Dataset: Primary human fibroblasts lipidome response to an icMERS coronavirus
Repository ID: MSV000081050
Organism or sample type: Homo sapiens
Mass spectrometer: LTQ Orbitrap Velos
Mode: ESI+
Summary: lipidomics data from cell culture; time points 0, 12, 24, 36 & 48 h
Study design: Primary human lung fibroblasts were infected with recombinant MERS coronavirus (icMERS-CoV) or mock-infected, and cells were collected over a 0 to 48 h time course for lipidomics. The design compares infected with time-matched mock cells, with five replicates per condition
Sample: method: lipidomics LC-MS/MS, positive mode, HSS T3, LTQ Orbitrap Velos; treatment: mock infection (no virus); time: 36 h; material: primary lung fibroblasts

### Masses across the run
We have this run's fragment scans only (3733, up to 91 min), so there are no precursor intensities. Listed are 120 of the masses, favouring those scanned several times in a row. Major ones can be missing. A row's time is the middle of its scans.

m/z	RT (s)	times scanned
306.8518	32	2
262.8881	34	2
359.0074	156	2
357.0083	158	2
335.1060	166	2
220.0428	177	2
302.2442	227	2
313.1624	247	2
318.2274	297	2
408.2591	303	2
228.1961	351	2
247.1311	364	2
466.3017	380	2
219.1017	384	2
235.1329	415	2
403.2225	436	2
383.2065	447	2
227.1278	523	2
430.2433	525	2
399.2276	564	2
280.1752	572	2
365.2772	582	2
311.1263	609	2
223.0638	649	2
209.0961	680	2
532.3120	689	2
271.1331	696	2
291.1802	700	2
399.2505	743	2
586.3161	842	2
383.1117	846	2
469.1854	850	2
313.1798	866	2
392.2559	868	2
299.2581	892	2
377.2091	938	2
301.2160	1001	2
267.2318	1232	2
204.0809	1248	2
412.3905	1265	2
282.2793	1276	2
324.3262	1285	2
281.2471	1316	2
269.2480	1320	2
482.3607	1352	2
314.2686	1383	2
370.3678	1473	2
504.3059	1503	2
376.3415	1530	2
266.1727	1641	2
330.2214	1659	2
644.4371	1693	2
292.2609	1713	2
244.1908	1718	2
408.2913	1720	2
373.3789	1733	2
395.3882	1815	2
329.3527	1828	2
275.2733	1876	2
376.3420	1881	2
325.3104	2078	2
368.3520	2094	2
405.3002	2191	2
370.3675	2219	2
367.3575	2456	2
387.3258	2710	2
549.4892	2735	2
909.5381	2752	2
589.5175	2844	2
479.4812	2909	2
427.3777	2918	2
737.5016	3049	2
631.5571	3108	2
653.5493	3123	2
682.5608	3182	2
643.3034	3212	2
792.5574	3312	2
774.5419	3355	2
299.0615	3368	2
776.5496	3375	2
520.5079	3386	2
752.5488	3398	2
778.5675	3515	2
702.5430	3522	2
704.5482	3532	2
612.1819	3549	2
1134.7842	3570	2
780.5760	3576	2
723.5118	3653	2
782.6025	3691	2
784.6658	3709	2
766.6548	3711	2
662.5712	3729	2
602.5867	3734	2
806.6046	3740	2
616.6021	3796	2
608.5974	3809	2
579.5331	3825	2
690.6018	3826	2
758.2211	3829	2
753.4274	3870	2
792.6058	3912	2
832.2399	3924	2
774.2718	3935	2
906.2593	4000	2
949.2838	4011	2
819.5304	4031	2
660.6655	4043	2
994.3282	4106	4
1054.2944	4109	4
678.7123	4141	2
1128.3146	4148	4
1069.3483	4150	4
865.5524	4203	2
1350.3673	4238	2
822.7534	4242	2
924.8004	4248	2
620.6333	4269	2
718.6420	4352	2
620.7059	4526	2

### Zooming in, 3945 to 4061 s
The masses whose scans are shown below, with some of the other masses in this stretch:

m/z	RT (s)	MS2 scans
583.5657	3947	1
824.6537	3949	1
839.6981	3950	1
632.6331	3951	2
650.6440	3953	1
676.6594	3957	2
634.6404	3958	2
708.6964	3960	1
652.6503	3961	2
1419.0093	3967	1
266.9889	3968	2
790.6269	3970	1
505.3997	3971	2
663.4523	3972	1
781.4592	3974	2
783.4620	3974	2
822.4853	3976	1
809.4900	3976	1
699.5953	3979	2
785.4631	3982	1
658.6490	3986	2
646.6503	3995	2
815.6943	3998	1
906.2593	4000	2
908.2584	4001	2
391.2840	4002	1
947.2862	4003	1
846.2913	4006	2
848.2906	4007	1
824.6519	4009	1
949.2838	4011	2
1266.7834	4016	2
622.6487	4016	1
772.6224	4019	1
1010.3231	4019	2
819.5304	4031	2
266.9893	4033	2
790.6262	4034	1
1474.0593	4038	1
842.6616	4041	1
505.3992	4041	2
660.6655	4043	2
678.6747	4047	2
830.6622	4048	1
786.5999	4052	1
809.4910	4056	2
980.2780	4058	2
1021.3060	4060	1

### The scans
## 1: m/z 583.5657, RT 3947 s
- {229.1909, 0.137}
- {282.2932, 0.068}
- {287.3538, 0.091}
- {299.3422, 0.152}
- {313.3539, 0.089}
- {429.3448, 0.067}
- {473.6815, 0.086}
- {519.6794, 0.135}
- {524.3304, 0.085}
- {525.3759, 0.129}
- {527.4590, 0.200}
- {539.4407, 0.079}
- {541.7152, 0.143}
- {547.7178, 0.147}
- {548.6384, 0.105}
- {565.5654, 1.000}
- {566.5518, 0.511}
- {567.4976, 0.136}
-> Best ion formula, uncertain: C37H75O4+. A better scan would help confirm this.

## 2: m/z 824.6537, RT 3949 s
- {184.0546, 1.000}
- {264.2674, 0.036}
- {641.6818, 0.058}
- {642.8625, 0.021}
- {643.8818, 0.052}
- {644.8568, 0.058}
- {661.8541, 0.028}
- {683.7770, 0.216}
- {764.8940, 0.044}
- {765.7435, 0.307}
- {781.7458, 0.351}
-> Best ion formula, uncertain: C48H91NO7P+. A better scan would help confirm this. Much of the strong signal is not assigned to this ion.

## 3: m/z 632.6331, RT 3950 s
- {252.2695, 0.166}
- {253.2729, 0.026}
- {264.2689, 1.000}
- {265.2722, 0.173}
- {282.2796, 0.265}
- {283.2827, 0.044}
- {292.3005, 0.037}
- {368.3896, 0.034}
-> Ion formula C42H82NO2+; adduct and structure open.
Assigned peaks: 252.2695 = C17H34N+; 264.2689 = C18H34N+; 282.2796 = C18H36NO+

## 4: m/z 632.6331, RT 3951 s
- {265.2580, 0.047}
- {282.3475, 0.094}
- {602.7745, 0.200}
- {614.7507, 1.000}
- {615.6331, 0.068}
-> Ion formula C42H82NO2+; adduct and structure open. A better scan would help confirm this. Much of the strong signal is not assigned to this ion.

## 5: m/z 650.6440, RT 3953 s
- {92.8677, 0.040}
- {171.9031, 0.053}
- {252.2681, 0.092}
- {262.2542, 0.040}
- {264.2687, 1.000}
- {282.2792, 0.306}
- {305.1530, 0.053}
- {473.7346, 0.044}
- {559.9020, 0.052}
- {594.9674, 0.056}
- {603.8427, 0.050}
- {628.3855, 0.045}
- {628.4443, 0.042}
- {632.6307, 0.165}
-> The fragments point to ceramide: Cer 18:1;O2/24:0, C42H83NO3, [M+H]+.
Assigned peaks: 252.2681 = C17H34N+; 264.2687 = C18H34N+; 282.2792 = C18H36NO+

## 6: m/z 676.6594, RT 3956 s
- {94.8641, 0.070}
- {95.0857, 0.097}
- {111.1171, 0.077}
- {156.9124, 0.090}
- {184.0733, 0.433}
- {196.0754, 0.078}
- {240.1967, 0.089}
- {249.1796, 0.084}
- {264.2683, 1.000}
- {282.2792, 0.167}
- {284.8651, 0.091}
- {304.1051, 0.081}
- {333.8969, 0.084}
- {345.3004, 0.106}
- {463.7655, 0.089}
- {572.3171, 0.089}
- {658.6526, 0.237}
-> Lipid: Cer 18:1;O2/26:1 (C44H85NO3, [M+H]+).
Assigned peaks: 95.0857 = C7H11+; 111.1171 = C8H15+; 240.1967 = C14H26NO2+; 264.2683 = C18H34N+; 282.2792 = C18H36NO+

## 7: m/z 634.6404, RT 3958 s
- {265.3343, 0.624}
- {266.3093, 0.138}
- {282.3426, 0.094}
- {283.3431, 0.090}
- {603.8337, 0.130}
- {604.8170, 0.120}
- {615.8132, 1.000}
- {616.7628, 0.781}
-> Likely inorganic or metal-containing ion. A better scan would help confirm this.

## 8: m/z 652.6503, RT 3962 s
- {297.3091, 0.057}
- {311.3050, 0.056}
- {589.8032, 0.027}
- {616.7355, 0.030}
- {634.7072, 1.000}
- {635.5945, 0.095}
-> Best ion formula, uncertain: C42H84NO3+. The selected precursor is its M+2 isotope peak.

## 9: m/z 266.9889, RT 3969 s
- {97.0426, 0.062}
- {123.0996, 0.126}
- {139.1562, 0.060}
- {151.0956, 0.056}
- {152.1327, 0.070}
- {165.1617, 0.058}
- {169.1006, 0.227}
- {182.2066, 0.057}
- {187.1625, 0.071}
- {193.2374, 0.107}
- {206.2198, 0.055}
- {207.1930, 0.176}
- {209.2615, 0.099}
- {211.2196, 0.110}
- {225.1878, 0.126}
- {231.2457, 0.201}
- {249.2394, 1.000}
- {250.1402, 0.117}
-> Likely inorganic or metal-containing ion. A better scan would help confirm this.

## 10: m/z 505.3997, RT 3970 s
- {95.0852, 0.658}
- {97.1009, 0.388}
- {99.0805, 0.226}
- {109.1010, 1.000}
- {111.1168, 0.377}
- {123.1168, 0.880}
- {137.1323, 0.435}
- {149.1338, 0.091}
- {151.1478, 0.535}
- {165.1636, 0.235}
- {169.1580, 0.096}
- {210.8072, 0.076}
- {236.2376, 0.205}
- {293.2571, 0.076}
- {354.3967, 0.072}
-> Ion C30H53N2O4+; neutral C30H52N2O4, RDBE 6; structure open.
Assigned peaks: 95.0852 = C7H11+; 97.1009 = C7H13+; 99.0805 = C6H11O+; 109.1010 = C8H13+; 111.1168 = C8H15+; 123.1168 = C9H15+; 137.1323 = C10H17+; 151.1478 = C11H19+; 165.1636 = C12H21+; 169.1580 = C11H21O+; 236.2376 = C16H30N+

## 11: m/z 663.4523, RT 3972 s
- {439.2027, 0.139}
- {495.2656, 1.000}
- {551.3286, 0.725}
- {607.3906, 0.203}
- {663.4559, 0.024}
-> [M+H]+ of C42H63O4P, probably Tris(2,4-di-tert-butylphenyl)phosphate, CC(C)(C)c1ccc(OP(=O)(Oc2ccc(C(C)(C)C)cc2C(C)(C)C)Oc2ccc(C(C)(C)C)cc2C(C)(C)C)c(C(C)(C)C)c1. Likely class: Organic phosphoric acids and derivatives.
Assigned peaks: 439.2027 = C26H32O4P+; 495.2656 = C30H40O4P+; 551.3286 = C34H48O4P+; 607.3906 = C38H56O4P+ (C4H8 lost); 663.4559 = C42H64O4P+ precursor
Structure candidates for C42H63O4P [M+H]+, most likely first: Tris(2,4-di-tert-butylphenyl)phosphate, CC(C)(C)c1ccc(OP(=O)(Oc2ccc(C(C)(C)C)cc2C(C)(C)C)Oc2ccc(C(C)(C)C)cc2C(C)(C)C)c(C(C)(C)C)c1 0.80; tris(3,5-ditert-butylphenyl) phosphate, CC(C)(C)c1cc(OP(=O)(Oc2cc(C(C)(C)C)cc(C(C)(C)C)c2)Oc2cc(C(C)(C)C)cc(C(C)(C)C)c2)cc(C(C)(C)C)c1 0.04; other 0.16

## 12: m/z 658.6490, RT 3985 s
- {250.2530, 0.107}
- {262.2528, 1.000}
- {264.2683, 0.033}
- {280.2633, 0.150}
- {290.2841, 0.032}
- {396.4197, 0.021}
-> Ion formula C44H84NO2+; adduct and structure open.
Assigned peaks: 250.2530 = C17H32N+; 262.2528 = C18H32N+; 280.2633 = C18H34NO+

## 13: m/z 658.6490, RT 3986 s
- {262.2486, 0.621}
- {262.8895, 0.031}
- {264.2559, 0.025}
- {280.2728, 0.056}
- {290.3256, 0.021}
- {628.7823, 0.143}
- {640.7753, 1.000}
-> Best ion formula, uncertain: C44H84NO2+. Much of the strong signal is not assigned to this ion.

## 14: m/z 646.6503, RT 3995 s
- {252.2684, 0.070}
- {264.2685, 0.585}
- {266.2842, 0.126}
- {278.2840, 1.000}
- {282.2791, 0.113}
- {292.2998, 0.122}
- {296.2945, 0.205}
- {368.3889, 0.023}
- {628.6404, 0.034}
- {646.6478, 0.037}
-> [M+H-H2O]+ of Cer 43:1;O2, C43H85NO3 (rule-based lipid annotation).
Assigned peaks: 252.2684 = C17H34N+; 264.2685 = C18H34N+; 266.2842 = C18H36N+; 278.2840 = C19H36N+; 282.2791 = C18H36NO+; 292.2998 = C20H38N+; 296.2945 = C19H38NO+; 646.6478 = C43H84NO2+ precursor

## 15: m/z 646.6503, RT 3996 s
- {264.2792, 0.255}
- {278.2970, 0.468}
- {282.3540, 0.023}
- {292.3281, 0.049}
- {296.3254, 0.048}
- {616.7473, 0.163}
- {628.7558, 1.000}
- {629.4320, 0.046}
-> Ion formula C43H84NO2+; adduct and structure open. A better scan would help confirm this. Much of the strong signal is not assigned to this ion.

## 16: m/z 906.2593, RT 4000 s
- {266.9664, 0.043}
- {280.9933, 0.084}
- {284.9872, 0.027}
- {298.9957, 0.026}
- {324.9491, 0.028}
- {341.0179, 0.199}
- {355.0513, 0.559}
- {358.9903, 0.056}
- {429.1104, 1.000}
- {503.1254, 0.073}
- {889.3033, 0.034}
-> Likely siloxane background ion. A better scan would help confirm this.

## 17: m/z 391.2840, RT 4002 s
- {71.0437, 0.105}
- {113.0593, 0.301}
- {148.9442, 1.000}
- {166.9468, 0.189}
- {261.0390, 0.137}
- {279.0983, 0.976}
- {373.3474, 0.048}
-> Best ion formula, uncertain: C24H39O4+. A better scan would help confirm this. Much of the strong signal is not assigned to this ion.

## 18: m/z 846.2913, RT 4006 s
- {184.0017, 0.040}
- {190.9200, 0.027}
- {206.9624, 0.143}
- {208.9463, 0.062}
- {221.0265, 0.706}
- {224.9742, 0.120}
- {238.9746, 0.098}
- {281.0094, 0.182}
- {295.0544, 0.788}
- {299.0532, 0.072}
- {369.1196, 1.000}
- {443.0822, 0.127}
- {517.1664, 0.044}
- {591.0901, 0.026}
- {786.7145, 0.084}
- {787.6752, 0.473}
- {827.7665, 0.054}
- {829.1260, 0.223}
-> Likely siloxane background ion. A better scan would help confirm this.

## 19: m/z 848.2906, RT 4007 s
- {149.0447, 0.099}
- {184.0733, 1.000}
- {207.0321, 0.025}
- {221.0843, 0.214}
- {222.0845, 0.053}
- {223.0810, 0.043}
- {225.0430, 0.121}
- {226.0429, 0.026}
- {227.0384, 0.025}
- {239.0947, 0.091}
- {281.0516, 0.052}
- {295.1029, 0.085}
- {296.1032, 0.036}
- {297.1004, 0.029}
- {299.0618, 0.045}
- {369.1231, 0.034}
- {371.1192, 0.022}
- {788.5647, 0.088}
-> Likely siloxane background ion.

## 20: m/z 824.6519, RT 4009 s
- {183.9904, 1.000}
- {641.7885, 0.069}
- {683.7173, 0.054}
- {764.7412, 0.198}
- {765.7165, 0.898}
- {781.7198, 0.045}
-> Best ion formula, uncertain: C48H91NO7P+. A better scan would help confirm this. Much of the strong signal is not assigned to this ion.

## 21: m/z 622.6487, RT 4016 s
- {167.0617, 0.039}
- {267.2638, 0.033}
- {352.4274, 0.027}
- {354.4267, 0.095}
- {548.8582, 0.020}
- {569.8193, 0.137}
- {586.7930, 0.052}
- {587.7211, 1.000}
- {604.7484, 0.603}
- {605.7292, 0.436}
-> Likely inorganic or metal-containing ion.

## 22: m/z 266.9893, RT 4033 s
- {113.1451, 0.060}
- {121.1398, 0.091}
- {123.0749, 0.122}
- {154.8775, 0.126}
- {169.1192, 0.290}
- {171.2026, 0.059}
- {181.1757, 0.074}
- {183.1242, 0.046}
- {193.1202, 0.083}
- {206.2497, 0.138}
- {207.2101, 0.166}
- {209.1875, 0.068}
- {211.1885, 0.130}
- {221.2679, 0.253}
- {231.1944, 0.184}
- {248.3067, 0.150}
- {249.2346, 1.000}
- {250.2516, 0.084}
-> Likely inorganic or metal-containing ion. A better scan would help confirm this.

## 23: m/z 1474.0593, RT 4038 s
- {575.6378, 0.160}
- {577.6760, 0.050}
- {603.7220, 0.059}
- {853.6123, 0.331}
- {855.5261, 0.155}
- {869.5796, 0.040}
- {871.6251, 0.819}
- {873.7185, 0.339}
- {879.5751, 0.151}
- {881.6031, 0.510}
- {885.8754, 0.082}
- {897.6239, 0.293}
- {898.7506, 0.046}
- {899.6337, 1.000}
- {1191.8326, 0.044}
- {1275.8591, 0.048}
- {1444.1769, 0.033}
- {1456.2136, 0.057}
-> Best ion formula, uncertain: C81H152NO17P2+. The selected precursor is its M+1 isotope peak.

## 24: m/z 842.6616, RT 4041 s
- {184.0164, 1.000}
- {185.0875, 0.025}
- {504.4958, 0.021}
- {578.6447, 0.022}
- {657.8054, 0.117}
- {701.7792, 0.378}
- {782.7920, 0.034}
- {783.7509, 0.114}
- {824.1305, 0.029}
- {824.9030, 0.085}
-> Probably PC 40:2, C48H92NO8P, as [M+H]+. A better scan would help confirm this.
Assigned peaks: 184.0164 = C7H7NO3P+

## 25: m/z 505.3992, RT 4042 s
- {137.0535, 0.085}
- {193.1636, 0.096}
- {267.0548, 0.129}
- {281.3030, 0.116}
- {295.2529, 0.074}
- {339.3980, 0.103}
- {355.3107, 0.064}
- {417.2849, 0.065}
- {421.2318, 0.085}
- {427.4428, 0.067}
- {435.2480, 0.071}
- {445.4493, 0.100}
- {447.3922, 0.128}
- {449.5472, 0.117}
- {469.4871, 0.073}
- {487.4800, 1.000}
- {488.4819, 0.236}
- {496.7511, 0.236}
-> Best ion formula, uncertain: C30H53N2O4+. A better scan would help confirm this.

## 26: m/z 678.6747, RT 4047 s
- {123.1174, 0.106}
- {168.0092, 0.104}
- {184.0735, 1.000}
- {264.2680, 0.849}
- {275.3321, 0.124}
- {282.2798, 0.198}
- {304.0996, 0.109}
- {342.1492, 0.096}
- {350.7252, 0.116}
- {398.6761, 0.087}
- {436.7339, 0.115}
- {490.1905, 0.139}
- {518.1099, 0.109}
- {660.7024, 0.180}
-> Cer 18:1;O2/26:0, C44H87NO3, [M+H]+; ceramide by its class-specific fragments.
Assigned peaks: 123.1174 = C9H15+; 264.2680 = C18H34N+; 282.2798 = C18H36NO+

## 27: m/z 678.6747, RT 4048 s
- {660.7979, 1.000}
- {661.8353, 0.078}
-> Best ion formula, uncertain: C44H88NO3+. Much of the strong signal is not assigned to this ion.

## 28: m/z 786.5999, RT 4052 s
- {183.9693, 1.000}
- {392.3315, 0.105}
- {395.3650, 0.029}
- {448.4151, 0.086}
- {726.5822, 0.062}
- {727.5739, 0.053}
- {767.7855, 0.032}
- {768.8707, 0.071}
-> Best ion formula, uncertain: C44H85NO8P+. Much of the strong signal is not assigned to this ion.

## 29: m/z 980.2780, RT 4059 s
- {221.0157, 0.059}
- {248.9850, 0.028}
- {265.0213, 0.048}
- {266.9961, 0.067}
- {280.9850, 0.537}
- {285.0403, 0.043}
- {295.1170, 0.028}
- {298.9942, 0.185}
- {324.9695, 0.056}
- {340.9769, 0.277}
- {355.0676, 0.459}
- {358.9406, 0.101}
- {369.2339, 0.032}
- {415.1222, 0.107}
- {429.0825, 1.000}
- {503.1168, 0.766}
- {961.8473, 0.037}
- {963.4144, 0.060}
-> Likely siloxane background ion. A better scan would help confirm this.

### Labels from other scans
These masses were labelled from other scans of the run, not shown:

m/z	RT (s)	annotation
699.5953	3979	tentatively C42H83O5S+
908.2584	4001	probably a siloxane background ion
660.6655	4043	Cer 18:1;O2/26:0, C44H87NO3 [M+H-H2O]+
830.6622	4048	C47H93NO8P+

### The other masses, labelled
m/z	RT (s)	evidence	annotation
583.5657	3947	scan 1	tentatively C37H75O4+
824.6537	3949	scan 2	tentatively C48H91NO7P+ (the spectrum may be mixed)
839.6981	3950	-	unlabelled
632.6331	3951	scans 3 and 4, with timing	probably [M+H-H2O]+ of the molecule that gives 650.6440 (Cer 18:1;O2/24:0)
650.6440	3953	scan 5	Cer 18:1;O2/24:0, C42H83NO3 [M+H]+
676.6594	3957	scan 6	Cer 18:1;O2/26:1, C44H85NO3 [M+H]+
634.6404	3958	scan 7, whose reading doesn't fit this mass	unlabelled
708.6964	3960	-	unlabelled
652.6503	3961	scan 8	perhaps an isotope peak of C42H84NO3+
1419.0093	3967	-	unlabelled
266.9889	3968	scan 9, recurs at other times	probably an inorganic or metal-containing ion (perhaps background, or a peak's tail)
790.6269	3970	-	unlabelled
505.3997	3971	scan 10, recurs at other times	C30H53N2O4+ (perhaps background, or a peak's tail)
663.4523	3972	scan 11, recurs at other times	likely Tris(2,4-di-tert-butylphenyl)phosphate, C42H63O4P [M+H]+, usually a lab contaminant (perhaps background, or a peak's tail)
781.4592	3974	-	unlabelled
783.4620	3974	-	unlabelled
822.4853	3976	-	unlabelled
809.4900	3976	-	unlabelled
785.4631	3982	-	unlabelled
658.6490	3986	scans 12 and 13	C44H84NO2+
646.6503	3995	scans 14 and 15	Cer 43:1;O2, C43H85NO3 [M+H-H2O]+
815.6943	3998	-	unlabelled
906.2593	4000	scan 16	probably a siloxane background ion
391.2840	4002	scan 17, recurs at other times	tentatively C24H39O4+ (the spectrum may be mixed) (perhaps background, or a peak's tail)
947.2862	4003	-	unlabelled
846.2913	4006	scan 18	probably a siloxane background ion
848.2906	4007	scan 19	probably a siloxane background ion
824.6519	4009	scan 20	tentatively C48H91NO7P+ (the spectrum may be mixed)
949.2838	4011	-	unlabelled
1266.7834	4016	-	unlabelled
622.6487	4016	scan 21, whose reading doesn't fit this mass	unlabelled
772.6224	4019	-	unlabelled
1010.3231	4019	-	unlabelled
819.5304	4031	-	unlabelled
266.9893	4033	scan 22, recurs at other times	probably an inorganic or metal-containing ion (perhaps background, or a peak's tail)
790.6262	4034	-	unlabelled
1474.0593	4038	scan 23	perhaps an isotope peak of C81H152NO17P2+
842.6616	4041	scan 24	likely PC 40:2, C48H92NO8P [M+H]+
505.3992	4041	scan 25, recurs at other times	tentatively C30H53N2O4+ (perhaps background, or a peak's tail)
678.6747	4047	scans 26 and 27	Cer 18:1;O2/26:0, C44H87NO3 [M+H]+
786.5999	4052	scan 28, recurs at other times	tentatively C44H85NO8P+ (the spectrum may be mixed) (perhaps background, or a peak's tail)
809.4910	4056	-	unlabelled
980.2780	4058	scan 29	probably a siloxane background ion
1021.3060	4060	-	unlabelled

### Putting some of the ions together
- At 3953 s, 2 masses probably come from one molecule, Cer 18:1;O2/24:0 (C42H83NO3): 650.6440 [M+H]+ and 632.6331 [M+H-H2O]+.